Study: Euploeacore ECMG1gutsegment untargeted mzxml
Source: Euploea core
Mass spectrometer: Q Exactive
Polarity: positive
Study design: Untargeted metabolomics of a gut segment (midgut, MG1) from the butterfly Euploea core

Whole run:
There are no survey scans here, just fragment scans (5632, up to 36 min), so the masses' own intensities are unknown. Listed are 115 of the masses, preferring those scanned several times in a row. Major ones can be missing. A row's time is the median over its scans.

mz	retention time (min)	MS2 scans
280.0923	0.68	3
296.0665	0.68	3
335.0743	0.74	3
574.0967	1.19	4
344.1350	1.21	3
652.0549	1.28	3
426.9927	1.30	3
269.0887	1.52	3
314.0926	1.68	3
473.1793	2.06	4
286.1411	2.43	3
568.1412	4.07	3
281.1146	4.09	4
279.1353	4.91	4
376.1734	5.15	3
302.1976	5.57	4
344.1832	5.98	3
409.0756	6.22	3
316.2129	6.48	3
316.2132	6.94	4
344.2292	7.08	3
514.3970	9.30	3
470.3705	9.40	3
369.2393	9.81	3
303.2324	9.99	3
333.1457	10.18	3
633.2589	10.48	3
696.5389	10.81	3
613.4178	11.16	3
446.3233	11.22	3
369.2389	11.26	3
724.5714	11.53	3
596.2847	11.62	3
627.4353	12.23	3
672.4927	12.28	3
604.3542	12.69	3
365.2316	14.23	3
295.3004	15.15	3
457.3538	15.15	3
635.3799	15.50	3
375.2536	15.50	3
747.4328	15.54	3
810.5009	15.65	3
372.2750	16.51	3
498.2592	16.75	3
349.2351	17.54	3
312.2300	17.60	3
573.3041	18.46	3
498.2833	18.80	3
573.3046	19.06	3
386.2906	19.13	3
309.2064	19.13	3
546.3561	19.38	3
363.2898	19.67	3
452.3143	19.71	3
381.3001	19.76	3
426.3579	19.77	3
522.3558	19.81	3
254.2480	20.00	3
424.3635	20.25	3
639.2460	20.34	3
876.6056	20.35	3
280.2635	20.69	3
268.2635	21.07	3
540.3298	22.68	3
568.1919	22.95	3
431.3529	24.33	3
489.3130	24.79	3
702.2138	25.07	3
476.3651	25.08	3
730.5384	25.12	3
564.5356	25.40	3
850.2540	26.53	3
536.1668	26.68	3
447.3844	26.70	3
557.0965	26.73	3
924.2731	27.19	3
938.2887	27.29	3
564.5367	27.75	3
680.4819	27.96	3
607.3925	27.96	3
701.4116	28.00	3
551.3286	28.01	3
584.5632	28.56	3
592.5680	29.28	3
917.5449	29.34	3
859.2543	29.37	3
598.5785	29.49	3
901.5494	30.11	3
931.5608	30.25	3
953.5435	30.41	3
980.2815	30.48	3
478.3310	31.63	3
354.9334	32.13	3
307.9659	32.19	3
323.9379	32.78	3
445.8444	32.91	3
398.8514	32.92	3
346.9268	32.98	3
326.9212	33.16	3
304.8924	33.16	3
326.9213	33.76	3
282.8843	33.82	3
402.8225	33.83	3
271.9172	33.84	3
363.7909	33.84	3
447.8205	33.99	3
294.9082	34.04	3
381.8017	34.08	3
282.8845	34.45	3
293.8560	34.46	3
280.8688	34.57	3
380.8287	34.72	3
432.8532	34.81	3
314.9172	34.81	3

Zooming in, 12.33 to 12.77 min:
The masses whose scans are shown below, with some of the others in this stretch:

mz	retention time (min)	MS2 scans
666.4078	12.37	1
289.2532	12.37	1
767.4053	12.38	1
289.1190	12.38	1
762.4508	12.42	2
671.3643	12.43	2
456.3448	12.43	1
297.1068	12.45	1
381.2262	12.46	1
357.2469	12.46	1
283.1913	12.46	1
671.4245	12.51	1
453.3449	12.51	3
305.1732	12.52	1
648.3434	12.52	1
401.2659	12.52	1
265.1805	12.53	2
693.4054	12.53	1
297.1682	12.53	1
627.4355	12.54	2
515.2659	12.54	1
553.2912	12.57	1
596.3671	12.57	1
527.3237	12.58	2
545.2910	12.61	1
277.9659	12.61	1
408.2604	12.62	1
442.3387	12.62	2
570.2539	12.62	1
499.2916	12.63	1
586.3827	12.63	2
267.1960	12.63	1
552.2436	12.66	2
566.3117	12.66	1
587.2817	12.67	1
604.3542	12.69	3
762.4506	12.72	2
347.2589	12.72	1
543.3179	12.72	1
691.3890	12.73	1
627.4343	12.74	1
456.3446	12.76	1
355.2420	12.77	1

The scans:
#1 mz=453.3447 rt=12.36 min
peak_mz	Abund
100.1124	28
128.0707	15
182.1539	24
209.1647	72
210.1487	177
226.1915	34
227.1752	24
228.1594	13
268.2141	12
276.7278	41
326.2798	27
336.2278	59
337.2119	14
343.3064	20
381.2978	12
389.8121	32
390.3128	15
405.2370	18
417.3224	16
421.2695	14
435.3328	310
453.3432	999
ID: Tentatively O=C1CCCCC(=O)NCCCCCCNC(=O)CCCCC(=O)NCCCCCCN1 (C24H44N4O4, [M+H]+). Estimated probability 0.64. Likely class: Lactams.
Peak assignments:
  453.3432 C24H45N4O4+ precursor
  435.3328 C24H43N4O3+ loss of H2O
  417.3224 C24H41N4O2+ loss of 2 H2O
  390.3128 C23H40N3O2+ loss of CH5NO2
  343.3064 C18H39N4O2+
  337.2119 C18H29N2O4+
  336.2278 C18H30N3O3+
  326.2798 C18H36N3O2+
  228.1594 C12H22NO3+
  227.1752 C12H23N2O2+
  226.1915 C12H24N3O+
  210.1487 C12H20NO2+
  209.1647 C12H21N2O+
  182.1539 C11H20NO+
  128.0707 C6H10NO2+
  100.1124 C6H14N+
Possible structures for C24H44N4O4 [M+H]+ (probability):
  0.64 O=C1CCCCC(=O)NCCCCCCNC(=O)CCCCC(=O)NCCCCCCN1
  0.36 none of these

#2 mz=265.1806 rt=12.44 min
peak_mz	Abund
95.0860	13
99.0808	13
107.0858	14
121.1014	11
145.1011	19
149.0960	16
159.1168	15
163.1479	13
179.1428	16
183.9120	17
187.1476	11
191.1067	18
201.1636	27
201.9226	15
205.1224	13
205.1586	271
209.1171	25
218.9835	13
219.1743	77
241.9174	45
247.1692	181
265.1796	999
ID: The ion is C16H25O3+. Estimated probability 1.00.
Peak assignments:
  265.1796 C16H25O3+ precursor
  247.1692 C16H23O2+ loss of H2O
  219.1743 C15H23O+ loss of CH2O2
  209.1171 C12H17O3+ loss of C4H8
  205.1586 C14H21O+ loss of C2H4O2
  205.1224 C13H17O2+ loss of C3H8O
  201.1636 C15H21+ loss of CH2O2 + H2O
  191.1067 C12H15O2+ loss of C4H10O
  187.1476 C14H19+ loss of C2H6O3
  179.1428 C12H19O+ loss of C4H6O2
  163.1479 C12H19+
  159.1168 C12H15+
  149.0960 C10H13O+
  145.1011 C11H13+
  121.1014 C9H13+
  107.0858 C8H11+
  99.0808 C6H11O+
  95.0860 C7H11+

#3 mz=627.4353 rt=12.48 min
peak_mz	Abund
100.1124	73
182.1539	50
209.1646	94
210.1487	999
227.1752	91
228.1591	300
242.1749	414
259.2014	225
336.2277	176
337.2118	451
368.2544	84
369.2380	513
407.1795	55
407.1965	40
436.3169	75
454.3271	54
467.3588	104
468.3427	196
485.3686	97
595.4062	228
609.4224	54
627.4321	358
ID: Likely formula C32H58N4O8 ([M+H]+, ion C32H59N4O8+). Estimated probability 0.97. Likely class: Fatty Acyls.
Peak assignments:
  627.4321 C32H59N4O8+ precursor
  609.4224 C32H57N4O7+ loss of H2O
  595.4062 C31H55N4O7+ loss of CH4O
  485.3686 C25H49N4O5+
  468.3427 C25H46N3O5+
  454.3271 C24H44N3O5+
  436.3169 C24H42N3O4+
  369.2380 C19H33N2O5+
  368.2544 C19H34N3O4+
  337.2118 C18H29N2O4+
  336.2277 C18H30N3O3+
  259.2014 C13H27N2O3+
  242.1749 C13H24NO3+
  228.1591 C12H22NO3+
  227.1752 C12H23N2O2+
  210.1487 C12H20NO2+
  209.1646 C12H21N2O+
  182.1539 C11H20NO+
  100.1124 C6H14N+

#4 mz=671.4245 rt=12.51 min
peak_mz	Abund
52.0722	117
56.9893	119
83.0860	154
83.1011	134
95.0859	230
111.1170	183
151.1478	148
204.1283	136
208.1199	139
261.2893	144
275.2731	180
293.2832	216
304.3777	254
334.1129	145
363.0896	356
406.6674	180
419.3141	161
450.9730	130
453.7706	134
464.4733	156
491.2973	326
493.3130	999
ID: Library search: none. Formula: undetermined. Small ions: 151.1478 C11H19+, 111.1170 C8H15+, 95.0859 C7H11+, 83.0860 C6H11+.

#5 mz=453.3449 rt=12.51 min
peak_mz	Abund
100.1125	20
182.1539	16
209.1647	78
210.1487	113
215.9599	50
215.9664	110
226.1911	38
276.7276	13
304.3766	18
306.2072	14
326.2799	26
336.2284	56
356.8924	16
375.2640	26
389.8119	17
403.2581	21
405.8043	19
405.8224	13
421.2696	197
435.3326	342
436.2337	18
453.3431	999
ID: Tentatively O=C1CCCCC(=O)NCCCCCCNC(=O)CCCCC(=O)NCCCCCCN1 (C24H44N4O4, [M+H]+). Estimated probability 0.60. Likely class: Lactams. A better scan would help confirm this.
Peak assignments:
  453.3431 C24H45N4O4+ precursor
  435.3326 C24H43N4O3+ loss of H2O
  375.2640 C22H35N2O3+
  336.2284 C18H30N3O3+
  326.2799 C18H36N3O2+
  306.2072 C18H28NO3+
  226.1911 C12H24N3O+
  210.1487 C12H20NO2+
  209.1647 C12H21N2O+
  182.1539 C11H20NO+
  100.1125 C6H14N+
Possible structures for C24H44N4O4 [M+H]+ (probability):
  0.60 O=C1CCCCC(=O)NCCCCCCNC(=O)CCCCC(=O)NCCCCCCN1
  0.40 none of these

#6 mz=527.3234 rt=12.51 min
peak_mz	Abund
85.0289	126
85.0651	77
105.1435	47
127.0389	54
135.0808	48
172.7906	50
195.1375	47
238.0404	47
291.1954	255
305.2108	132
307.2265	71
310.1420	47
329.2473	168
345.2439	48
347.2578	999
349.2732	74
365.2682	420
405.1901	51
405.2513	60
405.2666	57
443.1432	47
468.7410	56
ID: Best ion formula, uncertain: C28H47O9+. Estimated probability 0.57.
Peak assignments:
  365.2682 C22H37O4+
  349.2732 C22H37O3+
  347.2578 C22H35O3+
  345.2439 C22H33O3+
  329.2473 C22H33O2+
  307.2265 C19H31O3+
  305.2108 C19H29O3+
  291.1954 C18H27O3+
  195.1375 C12H19O2+
  135.0808 C9H11O+
  127.0389 C6H7O3+
  85.0651 C5H9O+
  85.0289 C4H5O2+

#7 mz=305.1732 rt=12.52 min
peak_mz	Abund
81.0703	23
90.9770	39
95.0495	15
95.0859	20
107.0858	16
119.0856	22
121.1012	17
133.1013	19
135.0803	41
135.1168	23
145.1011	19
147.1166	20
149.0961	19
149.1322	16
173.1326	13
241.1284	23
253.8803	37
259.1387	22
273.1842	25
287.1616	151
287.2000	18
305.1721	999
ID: Best ion formula, uncertain: C16H26NaO4+. Estimated probability 0.59.
Peak assignments:
  305.1721 C16H26NaO4+ precursor
  287.1616 C16H24NaO3+ loss of H2O
  173.1326 C13H17+
  149.1322 C11H17+
  149.0961 C10H13O+
  147.1166 C11H15+
  145.1011 C11H13+
  135.1168 C10H15+
  135.0803 C9H11O+
  133.1013 C10H13+
  121.1012 C9H13+
  119.0856 C9H11+
  107.0858 C8H11+
  95.0859 C7H11+
  95.0495 C6H7O+
  81.0703 C6H9+

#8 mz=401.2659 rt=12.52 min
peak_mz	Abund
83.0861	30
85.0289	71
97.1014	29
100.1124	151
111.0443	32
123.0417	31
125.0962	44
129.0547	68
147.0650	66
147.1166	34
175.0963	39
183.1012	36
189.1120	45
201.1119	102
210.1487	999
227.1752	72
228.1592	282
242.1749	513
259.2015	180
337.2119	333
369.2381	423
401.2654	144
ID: Likely formula C20H36N2O6 ([M+H]+, ion C20H37N2O6+). Estimated probability 0.95. Likely class: Fatty Acyls.
Peak assignments:
  401.2654 C20H37N2O6+ precursor
  369.2381 C19H33N2O5+ loss of CH4O
  337.2119 C18H29N2O4+
  259.2015 C13H27N2O3+
  242.1749 C13H24NO3+
  228.1592 C12H22NO3+
  227.1752 C12H23N2O2+
  210.1487 C12H20NO2+
  201.1119 C10H17O4+
  189.1120 C9H17O4+
  147.0650 C6H11O4+
  129.0547 C6H9O3+
  125.0962 C8H13O+
  100.1124 C6H14N+
  85.0289 C4H5O2+
Possible structures for C20H36N2O6 [M+H]+ (probability):
  0.24 COC(=O)CCCCC(=O)NCCCCCCNC(=O)CCCCC(=O)OC
  0.03 O=C(O)CCCCCC(=O)NCCCCCCNC(=O)CCCCCC(=O)O
  0.73 none of these

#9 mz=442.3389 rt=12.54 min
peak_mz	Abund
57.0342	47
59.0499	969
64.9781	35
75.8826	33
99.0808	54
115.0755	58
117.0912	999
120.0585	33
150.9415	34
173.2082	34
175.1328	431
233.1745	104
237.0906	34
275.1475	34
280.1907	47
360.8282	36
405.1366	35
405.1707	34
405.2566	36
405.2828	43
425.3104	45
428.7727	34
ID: Likely PPG (7), CC(O)COC(C)COC(C)COC(C)COC(C)COC(C)COC(C)CO (C21H44O8, [M+NH4]+). Estimated probability 0.83. Likely class: Organooxygen compounds.
Peak assignments:
  425.3104 C21H45O8+ loss of NH3
  233.1745 C12H25O4+
  175.1328 C9H19O3+
  117.0912 C6H13O2+
  115.0755 C6H11O2+
  99.0808 C6H11O+
  59.0499 C3H7O+
  57.0342 C3H5O+
Possible structures for C21H44O8 [M+NH4]+ (probability):
  0.83 PPG (7), CC(O)COC(C)COC(C)COC(C)COC(C)COC(C)COC(C)CO
  0.03 CC(O)COCC(C)OCC(C)OCC(C)OCC(C)OCC(C)OCC(C)O
  0.14 none of these

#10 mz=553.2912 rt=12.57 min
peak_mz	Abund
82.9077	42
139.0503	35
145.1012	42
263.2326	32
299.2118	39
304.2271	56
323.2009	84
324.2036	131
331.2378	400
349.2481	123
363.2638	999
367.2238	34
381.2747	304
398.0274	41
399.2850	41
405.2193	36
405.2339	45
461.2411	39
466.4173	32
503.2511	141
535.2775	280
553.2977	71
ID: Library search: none. Tentative formulas, best first: C29H42N2NaO7+, score 0.09.

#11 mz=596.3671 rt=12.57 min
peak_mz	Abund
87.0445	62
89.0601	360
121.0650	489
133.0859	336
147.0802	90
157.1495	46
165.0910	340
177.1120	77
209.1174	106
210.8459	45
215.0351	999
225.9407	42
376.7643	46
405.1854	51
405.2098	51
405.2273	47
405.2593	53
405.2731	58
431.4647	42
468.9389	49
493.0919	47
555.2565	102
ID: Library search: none. Formula: undetermined. Small ions: 121.0650 C8H9O+, 89.0601 C4H9O2+, 87.0445 C4H7O2+.

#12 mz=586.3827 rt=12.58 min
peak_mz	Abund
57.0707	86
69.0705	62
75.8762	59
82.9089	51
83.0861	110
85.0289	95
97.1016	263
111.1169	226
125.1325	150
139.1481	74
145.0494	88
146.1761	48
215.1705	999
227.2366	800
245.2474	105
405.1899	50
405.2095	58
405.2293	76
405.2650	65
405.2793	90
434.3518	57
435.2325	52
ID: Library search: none. Formula: undetermined. Small ions: 139.1481 C10H19+, 125.1325 C9H17+, 111.1169 C8H15+, 97.1016 C7H13+, 85.0289 C4H5O2+, 83.0861 C6H11+, 69.0705 C5H9+, 57.0707 C4H9+.

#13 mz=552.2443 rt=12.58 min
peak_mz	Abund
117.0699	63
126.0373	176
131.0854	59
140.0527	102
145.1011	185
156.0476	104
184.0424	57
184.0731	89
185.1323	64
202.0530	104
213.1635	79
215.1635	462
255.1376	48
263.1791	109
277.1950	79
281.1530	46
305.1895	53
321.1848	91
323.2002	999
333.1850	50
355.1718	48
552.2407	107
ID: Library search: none. Formula: undetermined. Small ions: 145.1011 C11H13+, 131.0854 C10H11+, 117.0699 C9H9+.

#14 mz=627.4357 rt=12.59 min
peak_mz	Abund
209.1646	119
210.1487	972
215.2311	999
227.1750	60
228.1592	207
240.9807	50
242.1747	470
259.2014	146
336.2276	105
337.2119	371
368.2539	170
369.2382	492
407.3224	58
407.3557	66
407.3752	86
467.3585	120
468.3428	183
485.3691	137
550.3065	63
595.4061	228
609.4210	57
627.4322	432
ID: Likely formula C32H58N4O8 ([M+H]+, ion C32H59N4O8+). Estimated probability 0.85. Likely class: Fatty Acyls. A better scan would help confirm this.
Peak assignments:
  627.4322 C32H59N4O8+ precursor
  609.4210 C32H57N4O7+ loss of H2O
  595.4061 C31H55N4O7+ loss of CH4O
  485.3691 C25H49N4O5+
  468.3428 C25H46N3O5+
  407.3752 C24H47N4O+
  407.3224 C19H43N4O5+
  369.2382 C19H33N2O5+
  368.2539 C19H34N3O4+
  337.2119 C18H29N2O4+
  336.2276 C18H30N3O3+
  259.2014 C13H27N2O3+
  242.1747 C13H24NO3+
  228.1592 C12H22NO3+
  227.1750 C12H23N2O2+
  210.1487 C12H20NO2+
  209.1646 C12H21N2O+

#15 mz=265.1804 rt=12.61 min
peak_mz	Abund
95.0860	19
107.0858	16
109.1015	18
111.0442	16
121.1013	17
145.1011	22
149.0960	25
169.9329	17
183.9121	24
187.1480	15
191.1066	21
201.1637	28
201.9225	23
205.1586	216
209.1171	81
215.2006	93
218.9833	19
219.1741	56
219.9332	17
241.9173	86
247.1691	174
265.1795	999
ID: The ion is C16H25O3+. Estimated probability 1.00.
Peak assignments:
  265.1795 C16H25O3+ precursor
  247.1691 C16H23O2+ loss of H2O
  219.1741 C15H23O+ loss of CH2O2
  209.1171 C12H17O3+ loss of C4H8
  205.1586 C14H21O+ loss of C2H4O2
  201.1637 C15H21+ loss of CH2O2 + H2O
  191.1066 C12H15O2+ loss of C4H10O
  187.1480 C14H19+ loss of C2H6O3
  149.0960 C10H13O+
  145.1011 C11H13+
  121.1013 C9H13+
  111.0442 C6H7O2+
  109.1015 C8H13+
  107.0858 C8H11+
  95.0860 C7H11+

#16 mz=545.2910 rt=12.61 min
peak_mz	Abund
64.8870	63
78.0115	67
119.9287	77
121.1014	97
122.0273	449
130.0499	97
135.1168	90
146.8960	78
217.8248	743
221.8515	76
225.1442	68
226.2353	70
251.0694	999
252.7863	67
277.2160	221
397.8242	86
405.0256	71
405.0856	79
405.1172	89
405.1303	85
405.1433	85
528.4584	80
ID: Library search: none. Formula: undetermined. Small ions: 135.1168 C10H15+, 130.0499 C5H8NO3+, 121.1014 C9H13+.

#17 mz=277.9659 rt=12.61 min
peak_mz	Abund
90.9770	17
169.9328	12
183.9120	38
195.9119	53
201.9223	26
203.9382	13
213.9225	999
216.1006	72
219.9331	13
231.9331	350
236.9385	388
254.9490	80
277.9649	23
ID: Likely inorganic or metal-containing ion. Estimated probability 0.80.

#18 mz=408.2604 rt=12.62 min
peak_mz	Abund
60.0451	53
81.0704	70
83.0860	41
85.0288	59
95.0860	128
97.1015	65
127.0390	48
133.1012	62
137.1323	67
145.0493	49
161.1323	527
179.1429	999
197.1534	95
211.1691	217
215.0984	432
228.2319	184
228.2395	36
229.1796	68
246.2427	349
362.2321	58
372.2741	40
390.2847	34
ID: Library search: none. Formula: undetermined. Small ions: 161.1323 C12H17+, 137.1323 C10H17+, 133.1012 C10H13+, 97.1015 C7H13+, 95.0860 C7H11+, 85.0288 C4H5O2+, 81.0704 C6H9+, 60.0451 C2H6NO+.

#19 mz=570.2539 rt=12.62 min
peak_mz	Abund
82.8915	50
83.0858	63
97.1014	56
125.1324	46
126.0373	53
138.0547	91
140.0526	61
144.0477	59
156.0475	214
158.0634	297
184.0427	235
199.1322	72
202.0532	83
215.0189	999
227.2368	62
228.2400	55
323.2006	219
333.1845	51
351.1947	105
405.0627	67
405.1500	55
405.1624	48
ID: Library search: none. Formula: undetermined. Small ions: 97.1014 C7H13+, 83.0858 C6H11+.

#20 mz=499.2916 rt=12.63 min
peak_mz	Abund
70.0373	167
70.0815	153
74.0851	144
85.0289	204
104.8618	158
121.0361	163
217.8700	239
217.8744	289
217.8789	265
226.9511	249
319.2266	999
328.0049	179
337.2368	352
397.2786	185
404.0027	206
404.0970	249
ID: Best ion formula, uncertain: C26H43O9+. Some main peaks are unassigned, so the spectrum may be mixed.

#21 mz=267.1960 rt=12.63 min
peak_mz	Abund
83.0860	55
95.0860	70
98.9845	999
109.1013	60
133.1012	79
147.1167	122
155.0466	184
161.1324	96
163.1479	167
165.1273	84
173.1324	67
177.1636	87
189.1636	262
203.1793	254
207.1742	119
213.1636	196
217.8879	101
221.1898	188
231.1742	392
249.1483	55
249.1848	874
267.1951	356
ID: The ion is C16H27O3+. Estimated probability 0.96.
Peak assignments:
  267.1951 C16H27O3+ precursor
  249.1848 C16H25O2+ loss of H2O
  231.1742 C16H23O+ loss of 2 H2O
  221.1898 C15H25O+ loss of CH2O2
  213.1636 C16H21+ loss of 3 H2O
  207.1742 C14H23O+ loss of C2H4O2
  203.1793 C15H23+ loss of CH2O2 + H2O
  189.1636 C14H21+ loss of C2H6O3
  177.1636 C13H21+ loss of C3H6O3
  173.1324 C13H17+
  165.1273 C11H17O+
  163.1479 C12H19+
  161.1324 C12H17+
  147.1167 C11H15+
  133.1012 C10H13+
  109.1013 C8H13+
  95.0860 C7H11+
  83.0860 C6H11+

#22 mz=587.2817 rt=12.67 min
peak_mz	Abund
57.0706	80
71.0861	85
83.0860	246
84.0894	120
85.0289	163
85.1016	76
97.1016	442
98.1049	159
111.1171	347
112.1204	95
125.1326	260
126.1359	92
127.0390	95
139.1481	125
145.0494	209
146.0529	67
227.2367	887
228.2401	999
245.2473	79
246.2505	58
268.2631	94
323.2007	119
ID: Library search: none. Formula: undetermined. Small ions: 139.1481 C10H19+, 125.1326 C9H17+, 111.1171 C8H15+, 97.1016 C7H13+, 85.1016 C6H13+, 85.0289 C4H5O2+, 83.0860 C6H11+, 71.0861 C5H11+, 57.0706 C4H9+.

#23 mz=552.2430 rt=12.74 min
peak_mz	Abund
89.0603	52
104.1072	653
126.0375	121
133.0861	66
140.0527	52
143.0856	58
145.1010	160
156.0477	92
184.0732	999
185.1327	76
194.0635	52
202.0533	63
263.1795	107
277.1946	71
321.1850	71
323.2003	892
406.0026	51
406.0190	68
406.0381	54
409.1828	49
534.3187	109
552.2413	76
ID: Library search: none. Formula: undetermined. Small ions: 145.1010 C11H13+, 143.0856 C11H11+, 133.0861 C6H13O3+, 104.1072 C5H14NO+, 89.0603 C4H9O2+.

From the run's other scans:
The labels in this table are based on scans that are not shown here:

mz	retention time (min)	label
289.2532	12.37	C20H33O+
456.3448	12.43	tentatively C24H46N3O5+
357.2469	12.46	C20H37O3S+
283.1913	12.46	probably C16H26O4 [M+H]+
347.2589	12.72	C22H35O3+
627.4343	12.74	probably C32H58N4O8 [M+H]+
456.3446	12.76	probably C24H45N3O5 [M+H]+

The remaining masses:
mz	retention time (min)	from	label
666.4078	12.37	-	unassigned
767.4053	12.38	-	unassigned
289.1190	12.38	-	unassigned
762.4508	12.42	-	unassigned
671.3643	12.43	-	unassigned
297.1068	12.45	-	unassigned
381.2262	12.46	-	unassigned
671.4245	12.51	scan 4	unassigned
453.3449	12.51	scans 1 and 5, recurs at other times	tentatively O=C1CCCCC(=O)NCCCCCCNC(=O)CCCCC(=O)NCCCCCCN1, C24H44N4O4 [M+H]+, usually a lab contaminant (perhaps background, or a peak's tail)
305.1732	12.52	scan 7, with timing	probably [M+Na]+ of the molecule that gives 283.1913 (C16H26O4)
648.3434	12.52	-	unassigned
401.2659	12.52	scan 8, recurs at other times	probably C20H36N2O6 [M+H]+ (perhaps background, or a peak's tail)
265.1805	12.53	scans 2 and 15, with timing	probably [M+H-H2O]+ of the molecule that gives 283.1913 (C16H26O4)
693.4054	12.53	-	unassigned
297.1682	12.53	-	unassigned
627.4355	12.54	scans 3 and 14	probably C32H58N4O8 [M+H]+
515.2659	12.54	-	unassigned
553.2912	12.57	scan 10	unassigned
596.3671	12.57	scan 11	unassigned
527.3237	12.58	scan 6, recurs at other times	tentatively C28H47O9+ (perhaps background, or a peak's tail)
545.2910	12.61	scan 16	unassigned
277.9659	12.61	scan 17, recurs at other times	probably an inorganic or metal-containing ion (perhaps background, or a peak's tail)
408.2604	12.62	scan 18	unassigned
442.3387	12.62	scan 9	likely PPG (7), C21H44O8 [M+NH4]+, usually a lab contaminant
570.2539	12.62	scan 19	unassigned
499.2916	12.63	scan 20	tentatively C26H43O9+ (the spectrum may be mixed)
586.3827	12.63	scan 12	unassigned
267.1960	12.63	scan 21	C16H27O3+
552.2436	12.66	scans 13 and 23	unassigned
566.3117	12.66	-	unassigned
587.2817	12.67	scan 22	unassigned
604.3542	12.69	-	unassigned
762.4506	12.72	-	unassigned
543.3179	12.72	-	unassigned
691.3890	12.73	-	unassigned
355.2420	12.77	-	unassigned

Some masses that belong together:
- At 12.46 min, 3 masses probably come from one molecule, C16H26O4: 283.1913 [M+H]+, 305.1732 [M+Na]+ and 265.1805 [M+H-H2O]+.